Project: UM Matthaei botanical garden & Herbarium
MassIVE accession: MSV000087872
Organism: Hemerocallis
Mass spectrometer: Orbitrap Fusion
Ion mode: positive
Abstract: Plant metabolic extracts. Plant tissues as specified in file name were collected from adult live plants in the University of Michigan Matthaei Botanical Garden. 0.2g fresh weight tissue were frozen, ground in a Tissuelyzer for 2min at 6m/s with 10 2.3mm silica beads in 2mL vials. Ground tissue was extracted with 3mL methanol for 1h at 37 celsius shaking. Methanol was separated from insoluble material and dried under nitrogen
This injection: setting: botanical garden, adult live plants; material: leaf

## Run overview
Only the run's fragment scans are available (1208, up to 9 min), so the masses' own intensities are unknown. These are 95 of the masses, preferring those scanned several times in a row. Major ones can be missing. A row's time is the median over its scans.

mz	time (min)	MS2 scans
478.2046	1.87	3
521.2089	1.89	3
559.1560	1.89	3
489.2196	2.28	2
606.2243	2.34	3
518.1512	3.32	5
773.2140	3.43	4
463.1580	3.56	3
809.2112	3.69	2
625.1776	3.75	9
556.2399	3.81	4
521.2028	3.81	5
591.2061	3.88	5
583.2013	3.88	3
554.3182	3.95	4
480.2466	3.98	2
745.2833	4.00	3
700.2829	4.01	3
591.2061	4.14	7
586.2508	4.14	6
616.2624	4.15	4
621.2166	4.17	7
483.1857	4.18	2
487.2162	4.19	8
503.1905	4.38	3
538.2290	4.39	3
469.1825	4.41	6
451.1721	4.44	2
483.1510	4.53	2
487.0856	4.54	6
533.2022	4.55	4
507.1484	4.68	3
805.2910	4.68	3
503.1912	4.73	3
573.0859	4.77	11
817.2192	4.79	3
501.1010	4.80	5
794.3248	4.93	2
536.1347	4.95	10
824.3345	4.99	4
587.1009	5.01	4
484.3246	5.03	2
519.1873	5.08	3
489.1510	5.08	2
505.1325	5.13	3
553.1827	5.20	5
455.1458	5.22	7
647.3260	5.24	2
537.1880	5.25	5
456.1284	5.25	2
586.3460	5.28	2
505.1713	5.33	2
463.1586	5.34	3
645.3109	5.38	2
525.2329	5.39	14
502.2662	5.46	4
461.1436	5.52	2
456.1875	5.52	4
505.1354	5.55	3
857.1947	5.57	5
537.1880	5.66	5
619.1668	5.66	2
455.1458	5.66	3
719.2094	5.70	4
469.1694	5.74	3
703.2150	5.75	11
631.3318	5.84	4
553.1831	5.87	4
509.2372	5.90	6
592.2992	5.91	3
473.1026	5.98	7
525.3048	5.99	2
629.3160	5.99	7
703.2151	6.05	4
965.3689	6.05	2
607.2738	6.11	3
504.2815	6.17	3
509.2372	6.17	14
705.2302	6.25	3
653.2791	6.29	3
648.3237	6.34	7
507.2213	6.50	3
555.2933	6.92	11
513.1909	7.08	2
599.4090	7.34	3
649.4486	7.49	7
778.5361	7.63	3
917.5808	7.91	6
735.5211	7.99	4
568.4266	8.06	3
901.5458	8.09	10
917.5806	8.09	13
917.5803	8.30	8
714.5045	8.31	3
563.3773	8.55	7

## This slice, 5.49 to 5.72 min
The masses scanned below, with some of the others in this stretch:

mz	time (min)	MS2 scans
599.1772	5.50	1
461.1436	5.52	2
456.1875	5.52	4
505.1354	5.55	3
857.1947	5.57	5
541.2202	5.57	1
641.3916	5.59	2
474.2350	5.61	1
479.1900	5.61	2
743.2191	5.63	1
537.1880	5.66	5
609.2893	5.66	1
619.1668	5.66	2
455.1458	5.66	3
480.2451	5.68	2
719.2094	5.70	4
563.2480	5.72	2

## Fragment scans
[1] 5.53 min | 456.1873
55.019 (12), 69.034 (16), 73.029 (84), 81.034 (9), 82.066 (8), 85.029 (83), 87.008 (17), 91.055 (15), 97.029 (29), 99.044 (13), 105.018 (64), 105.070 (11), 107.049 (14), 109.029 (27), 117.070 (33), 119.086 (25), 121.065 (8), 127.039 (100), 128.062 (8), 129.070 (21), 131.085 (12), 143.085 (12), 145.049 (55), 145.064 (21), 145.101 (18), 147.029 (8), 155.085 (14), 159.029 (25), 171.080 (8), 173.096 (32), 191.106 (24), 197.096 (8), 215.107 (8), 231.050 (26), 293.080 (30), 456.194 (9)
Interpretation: Ion C21H30NO10+, likely [M+NH4]+ of C21H26O10; structure open. Estimated probability 0.99.
Peaks:
- m/z 55.019 C3H3O+
- m/z 69.034 C4H5O+
- m/z 73.029 C3H5O2+
- m/z 81.034 C5H5O+
- m/z 85.029 C4H5O2+
- m/z 87.008 C3H3O3+
- m/z 91.055 C7H7+
- m/z 97.029 C5H5O2+
- m/z 99.044 C5H7O2+
- m/z 105.018 C3H5O4+
- m/z 105.070 C8H9+
- m/z 107.049 C7H7O+
- m/z 109.029 C6H5O2+
- m/z 117.070 C9H9+
- m/z 119.086 C9H11+
- m/z 121.065 C8H9O+
- m/z 127.039 C6H7O3+
- m/z 129.070 C10H9+
- m/z 131.085 C10H11+
- m/z 143.085 C11H11+
- m/z 145.049 C6H9O4+
- m/z 145.064 C10H9O+
- m/z 145.101 C11H13+
- m/z 147.029 C5H7O5+
- m/z 155.085 C12H11+
- m/z 159.029 C6H7O5+
- m/z 171.080 C12H11O+
- m/z 173.096 C12H13O+
- m/z 191.106 C12H15O2+
- m/z 197.096 C14H13O+
- m/z 215.107 C14H15O2+
- m/z 231.050 C9H11O7+
- m/z 293.080 C18H13O4+

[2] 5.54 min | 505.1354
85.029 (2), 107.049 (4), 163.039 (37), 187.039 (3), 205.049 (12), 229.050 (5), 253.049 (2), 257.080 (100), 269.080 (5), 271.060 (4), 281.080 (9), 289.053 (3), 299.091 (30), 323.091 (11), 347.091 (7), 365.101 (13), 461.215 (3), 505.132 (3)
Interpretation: Ion C24H25O12+, likely [M+H]+ of C24H24O12; structure open. Estimated probability 0.90.
Peaks:
- m/z 107.049 C7H7O+
- m/z 163.039 C9H7O3+
- m/z 205.049 C11H9O4+
- m/z 229.050 C13H9O4+
- m/z 257.080 C15H13O4+
- m/z 269.080 C16H13O4+
- m/z 271.060 C15H11O5+
- m/z 281.080 C17H13O4+
- m/z 299.091 C17H15O5+
- m/z 323.091 C19H15O5+
- m/z 347.091 C21H15O5+
- m/z 365.101 C21H17O6+
- m/z 505.132 C24H25O12+ (precursor)

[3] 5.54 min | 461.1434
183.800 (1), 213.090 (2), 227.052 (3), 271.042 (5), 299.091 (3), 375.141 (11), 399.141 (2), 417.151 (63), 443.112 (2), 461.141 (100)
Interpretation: Comes out with scan 1, and together they fit one molecule, C21H26O10, as [M+NH4]+ there and [M+Na]+ here. Without that clue: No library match. Candidate ion formulas, none certain: C21H26NaO10+, score 0.33; C21H24F3O8+, score 0.13.

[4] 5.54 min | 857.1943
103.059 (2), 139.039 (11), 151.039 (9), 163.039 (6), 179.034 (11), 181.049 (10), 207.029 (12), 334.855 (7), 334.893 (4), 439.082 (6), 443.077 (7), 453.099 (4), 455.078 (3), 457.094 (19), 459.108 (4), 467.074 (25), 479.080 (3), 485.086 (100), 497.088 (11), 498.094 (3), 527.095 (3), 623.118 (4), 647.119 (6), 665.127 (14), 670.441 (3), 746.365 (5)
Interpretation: Best ion formula, uncertain: C41H38NaO19+. This ion alone may not settle the call. Estimated probability 0.57.
Peaks:
- m/z 139.039 C7H7O3+
- m/z 151.039 C8H7O3+
- m/z 163.039 C9H7O3+
- m/z 179.034 C9H7O4+
- m/z 181.049 C9H9O4+
- m/z 207.029 C10H7O5+
- m/z 439.082 C26H15O7+
- m/z 443.077 C25H15O8+
- m/z 497.088 C28H17O9+

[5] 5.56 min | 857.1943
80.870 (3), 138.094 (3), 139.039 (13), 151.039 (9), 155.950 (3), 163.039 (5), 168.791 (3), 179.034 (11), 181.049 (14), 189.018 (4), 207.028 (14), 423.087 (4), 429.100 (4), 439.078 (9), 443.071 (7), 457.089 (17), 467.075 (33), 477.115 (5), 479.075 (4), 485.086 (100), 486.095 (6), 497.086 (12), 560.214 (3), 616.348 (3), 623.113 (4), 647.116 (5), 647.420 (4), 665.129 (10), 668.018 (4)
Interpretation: Best ion formula, uncertain: C41H38NaO19+. This ion alone may not settle the call. Estimated probability 0.54.
Peaks:
- m/z 139.039 C7H7O3+
- m/z 151.039 C8H7O3+
- m/z 163.039 C9H7O3+
- m/z 179.034 C9H7O4+
- m/z 181.049 C9H9O4+
- m/z 207.028 C10H7O5+
- m/z 439.078 C24H16NaO7+
- m/z 457.089 C24H18NaO8+
- m/z 477.115 C24H22NaO9+
- m/z 623.113 C32H24NaO12+
- m/z 647.116 C34H24NaO12+

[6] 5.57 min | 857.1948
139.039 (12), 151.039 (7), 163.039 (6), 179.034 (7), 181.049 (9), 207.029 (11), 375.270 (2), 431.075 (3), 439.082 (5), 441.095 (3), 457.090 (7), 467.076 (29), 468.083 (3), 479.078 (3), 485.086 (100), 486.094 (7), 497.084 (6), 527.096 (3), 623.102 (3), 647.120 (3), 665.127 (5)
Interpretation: Best ion formula, uncertain: C41H38NaO19+. This ion alone may not settle the call. Estimated probability 0.54.
Peaks:
- m/z 139.039 C7H7O3+
- m/z 151.039 C8H7O3+
- m/z 163.039 C9H7O3+
- m/z 179.034 C9H7O4+
- m/z 181.049 C9H9O4+
- m/z 207.029 C10H7O5+
- m/z 439.082 C26H15O7+
- m/z 497.084 C26H18NaO9+

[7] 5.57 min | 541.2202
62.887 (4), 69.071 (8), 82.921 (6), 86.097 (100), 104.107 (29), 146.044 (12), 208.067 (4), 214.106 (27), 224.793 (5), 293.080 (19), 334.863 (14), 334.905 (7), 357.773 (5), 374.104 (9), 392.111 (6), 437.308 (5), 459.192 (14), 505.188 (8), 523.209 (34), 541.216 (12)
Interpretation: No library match. No confident formula. Precursor loses H2O to 523.209. By mass alone: 104.107 C5H14NO+, 86.097 C5H12N+, 69.071 C5H9+. Often a marker: 104.107 (choline), 86.097 (leucine or isoleucine immonium); isomers are possible.

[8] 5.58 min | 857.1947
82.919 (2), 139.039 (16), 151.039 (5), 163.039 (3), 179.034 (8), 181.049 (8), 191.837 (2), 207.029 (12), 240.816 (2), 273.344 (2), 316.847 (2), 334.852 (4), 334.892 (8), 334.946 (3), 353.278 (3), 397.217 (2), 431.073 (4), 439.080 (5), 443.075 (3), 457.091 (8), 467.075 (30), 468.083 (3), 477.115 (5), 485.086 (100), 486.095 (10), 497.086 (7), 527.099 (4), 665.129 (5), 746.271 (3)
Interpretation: Best ion formula, uncertain: C41H38NaO19+. This ion alone may not settle the call. Estimated probability 0.61.
Peaks:
- m/z 139.039 C7H7O3+
- m/z 151.039 C8H7O3+
- m/z 179.034 C9H7O4+
- m/z 181.049 C9H9O4+
- m/z 207.029 C10H7O5+
- m/z 477.115 C24H22NaO9+
- m/z 486.095 C27H18O9+•

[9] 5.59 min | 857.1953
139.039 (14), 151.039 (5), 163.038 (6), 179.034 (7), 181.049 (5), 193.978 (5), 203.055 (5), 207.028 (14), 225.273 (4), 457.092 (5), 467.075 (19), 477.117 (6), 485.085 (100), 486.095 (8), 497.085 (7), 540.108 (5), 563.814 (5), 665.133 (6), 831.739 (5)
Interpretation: Best ion formula, uncertain: C41H38NaO19+. This ion alone may not settle the call. Estimated probability 0.62.
Peaks:
- m/z 139.039 C7H7O3+
- m/z 151.039 C8H7O3+
- m/z 163.038 C9H7O3+
- m/z 179.034 C9H7O4+
- m/z 181.049 C9H9O4+
- m/z 203.055 C8H11O6+
- m/z 207.028 C10H7O5+
- m/z 457.092 C26H17O8+

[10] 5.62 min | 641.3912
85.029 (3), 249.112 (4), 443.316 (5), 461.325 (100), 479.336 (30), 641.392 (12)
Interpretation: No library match. Candidate ion formulas, none certain: C34H57O11+, score 0.81. The first would be C34H56O11 as [M+H]+. If C34H57O11+: fragment formulas: 479.336 C28H47O6+, 461.325 C28H45O5+, 443.316 C28H43O4+. Precursor loses C6H10O5 to 479.336, C6H12O6 to 461.325.

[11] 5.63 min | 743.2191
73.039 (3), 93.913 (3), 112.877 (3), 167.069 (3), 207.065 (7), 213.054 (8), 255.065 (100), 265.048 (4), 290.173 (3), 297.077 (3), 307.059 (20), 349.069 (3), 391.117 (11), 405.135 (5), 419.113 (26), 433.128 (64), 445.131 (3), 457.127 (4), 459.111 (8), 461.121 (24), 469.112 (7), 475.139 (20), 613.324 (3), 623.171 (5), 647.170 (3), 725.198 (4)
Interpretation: Best ion formula, uncertain: C36H39O17+. A better scan would help confirm this. Estimated probability 0.79.
Peaks:
- m/z 207.065 C11H11O4+
- m/z 213.054 C13H9O3+
- m/z 255.065 C15H11O4+
- m/z 307.059 C18H11O5+
- m/z 391.117 C23H19O6+
- m/z 405.135 C24H21O6+
- m/z 419.113 C24H19O7+
- m/z 433.128 C25H21O7+
- m/z 457.127 C27H21O7+
- m/z 469.112 C24H21O10+
- m/z 475.139 C27H23O8+

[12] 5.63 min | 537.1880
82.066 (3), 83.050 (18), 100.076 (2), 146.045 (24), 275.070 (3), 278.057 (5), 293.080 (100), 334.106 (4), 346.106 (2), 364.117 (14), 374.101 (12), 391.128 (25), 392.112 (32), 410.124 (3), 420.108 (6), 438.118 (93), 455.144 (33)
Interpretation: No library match. Candidate ion formulas, none certain: C28H29N2O9+, score 0.12. Precursor loses C6H10O4 to 391.128. By mass alone: 83.050 C5H7O+.

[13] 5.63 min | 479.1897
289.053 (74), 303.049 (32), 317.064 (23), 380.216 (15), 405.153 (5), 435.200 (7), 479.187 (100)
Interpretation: Best ion formula, uncertain: C22H32NaO10+. Estimated probability 0.72.
Peaks:
- m/z 289.053 C9H14NaO9+
- m/z 303.049 C13H12NaO7+
- m/z 317.064 C14H14NaO7+
- m/z 435.200 C21H32NaO8+ (loss of CO2)
- m/z 479.187 C22H32NaO10+ (precursor)
Ranked candidates for C22H32O10 [M+Na]+:
- CC1=CC(=O)CC(C)(C)C1C=CC(C)OC1OC(COC(=O)CC(=O)O)C(O)C(O)C1O (in silico), p=15%
- other, p=85%

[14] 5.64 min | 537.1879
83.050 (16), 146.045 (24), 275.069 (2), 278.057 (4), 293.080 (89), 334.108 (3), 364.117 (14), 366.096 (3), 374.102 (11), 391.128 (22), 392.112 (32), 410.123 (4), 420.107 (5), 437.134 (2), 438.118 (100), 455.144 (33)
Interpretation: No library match. Candidate ion formulas, none certain: C28H29N2O9+, score 0.13. Precursor loses C6H10O4 to 391.128. By mass alone: 83.050 C5H7O+.

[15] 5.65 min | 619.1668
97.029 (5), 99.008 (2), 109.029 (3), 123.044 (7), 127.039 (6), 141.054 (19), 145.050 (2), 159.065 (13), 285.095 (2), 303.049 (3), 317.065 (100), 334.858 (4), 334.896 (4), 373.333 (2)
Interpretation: Ion formula C29H31O15+; adduct and structure open. Estimated probability 0.98.
Peaks:
- m/z 97.029 C5H5O2+
- m/z 123.044 C7H7O2+
- m/z 127.039 C6H7O3+
- m/z 141.054 C7H9O3+
- m/z 159.065 C7H11O4+
- m/z 317.065 C16H13O7+

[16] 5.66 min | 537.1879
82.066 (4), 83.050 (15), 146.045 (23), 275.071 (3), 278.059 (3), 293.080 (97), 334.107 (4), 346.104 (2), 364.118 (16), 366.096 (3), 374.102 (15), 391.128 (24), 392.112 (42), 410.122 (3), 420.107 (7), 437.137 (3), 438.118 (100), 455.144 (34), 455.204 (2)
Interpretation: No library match. Candidate ion formulas, none certain: C28H29N2O9+, score 0.12. Precursor loses C6H10O4 to 391.128. By mass alone: 83.050 C5H7O+.

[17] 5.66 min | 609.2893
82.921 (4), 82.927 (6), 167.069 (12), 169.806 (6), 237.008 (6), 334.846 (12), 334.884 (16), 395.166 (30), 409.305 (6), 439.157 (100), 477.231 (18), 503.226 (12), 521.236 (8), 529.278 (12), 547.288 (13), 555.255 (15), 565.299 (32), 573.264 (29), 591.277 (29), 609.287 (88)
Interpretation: Best ion formula, uncertain: C29H46NaO12+. Estimated probability 0.73.
Peaks:
- m/z 167.069 C9H11O3+
- m/z 395.166 C18H28NaO8+
- m/z 439.157 C19H28NaO10+
- m/z 529.278 C28H42NaO8+ (loss of CH4O4)
- m/z 547.288 C28H44NaO9+ (loss of CH2O3)
- m/z 565.299 C28H46NaO10+ (loss of CO2)
- m/z 591.277 C29H44NaO11+ (loss of H2O)
- m/z 609.287 C29H46NaO12+ (precursor)

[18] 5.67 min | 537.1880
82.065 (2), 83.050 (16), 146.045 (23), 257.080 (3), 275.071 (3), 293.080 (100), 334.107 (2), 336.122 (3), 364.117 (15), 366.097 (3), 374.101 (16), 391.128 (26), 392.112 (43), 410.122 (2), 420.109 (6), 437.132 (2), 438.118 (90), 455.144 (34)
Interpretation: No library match. Candidate ion formulas, none certain: C28H29N2O9+, score 0.13. Precursor loses C6H10O4 to 391.128. By mass alone: 83.050 C5H7O+.

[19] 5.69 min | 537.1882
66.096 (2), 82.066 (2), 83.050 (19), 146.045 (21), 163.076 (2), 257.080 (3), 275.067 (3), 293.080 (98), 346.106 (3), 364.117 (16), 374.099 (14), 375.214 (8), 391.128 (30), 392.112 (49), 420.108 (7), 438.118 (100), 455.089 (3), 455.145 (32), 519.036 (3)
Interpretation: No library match. Candidate ion formulas, none certain: C28H29N2O9+, score 0.10. Precursor loses C6H10O4 to 391.128. By mass alone: 83.050 C5H7O+.

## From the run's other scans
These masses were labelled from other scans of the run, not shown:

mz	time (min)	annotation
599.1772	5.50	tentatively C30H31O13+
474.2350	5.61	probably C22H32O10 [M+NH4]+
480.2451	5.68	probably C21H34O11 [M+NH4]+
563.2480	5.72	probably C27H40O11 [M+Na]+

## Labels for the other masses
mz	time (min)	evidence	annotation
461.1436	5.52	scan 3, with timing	probably [M+Na]+ of the molecule that gives 456.1875 (C21H26O10)
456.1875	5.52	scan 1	probably C21H26O10 [M+NH4]+
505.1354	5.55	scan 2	probably C24H24O12 [M+H]+
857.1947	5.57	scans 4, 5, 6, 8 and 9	tentatively C41H38NaO19+
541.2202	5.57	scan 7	unknown
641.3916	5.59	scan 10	unknown
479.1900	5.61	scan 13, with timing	probably [M+Na]+ of the molecule that gives 474.2350 (C22H32O10)
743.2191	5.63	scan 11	tentatively C36H39O17+
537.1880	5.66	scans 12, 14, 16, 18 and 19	unknown
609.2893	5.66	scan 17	tentatively C29H46NaO12+
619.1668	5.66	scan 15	C29H31O15+
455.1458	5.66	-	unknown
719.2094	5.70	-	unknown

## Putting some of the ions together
- At 5.52 min, 2 masses probably come from one molecule, C21H26O10: 456.1875 [M+NH4]+ and 461.1436 [M+Na]+.
- At 5.61 min, 2 masses probably come from one molecule, C22H32O10: 474.2350 [M+NH4]+ and 479.1900 [M+Na]+.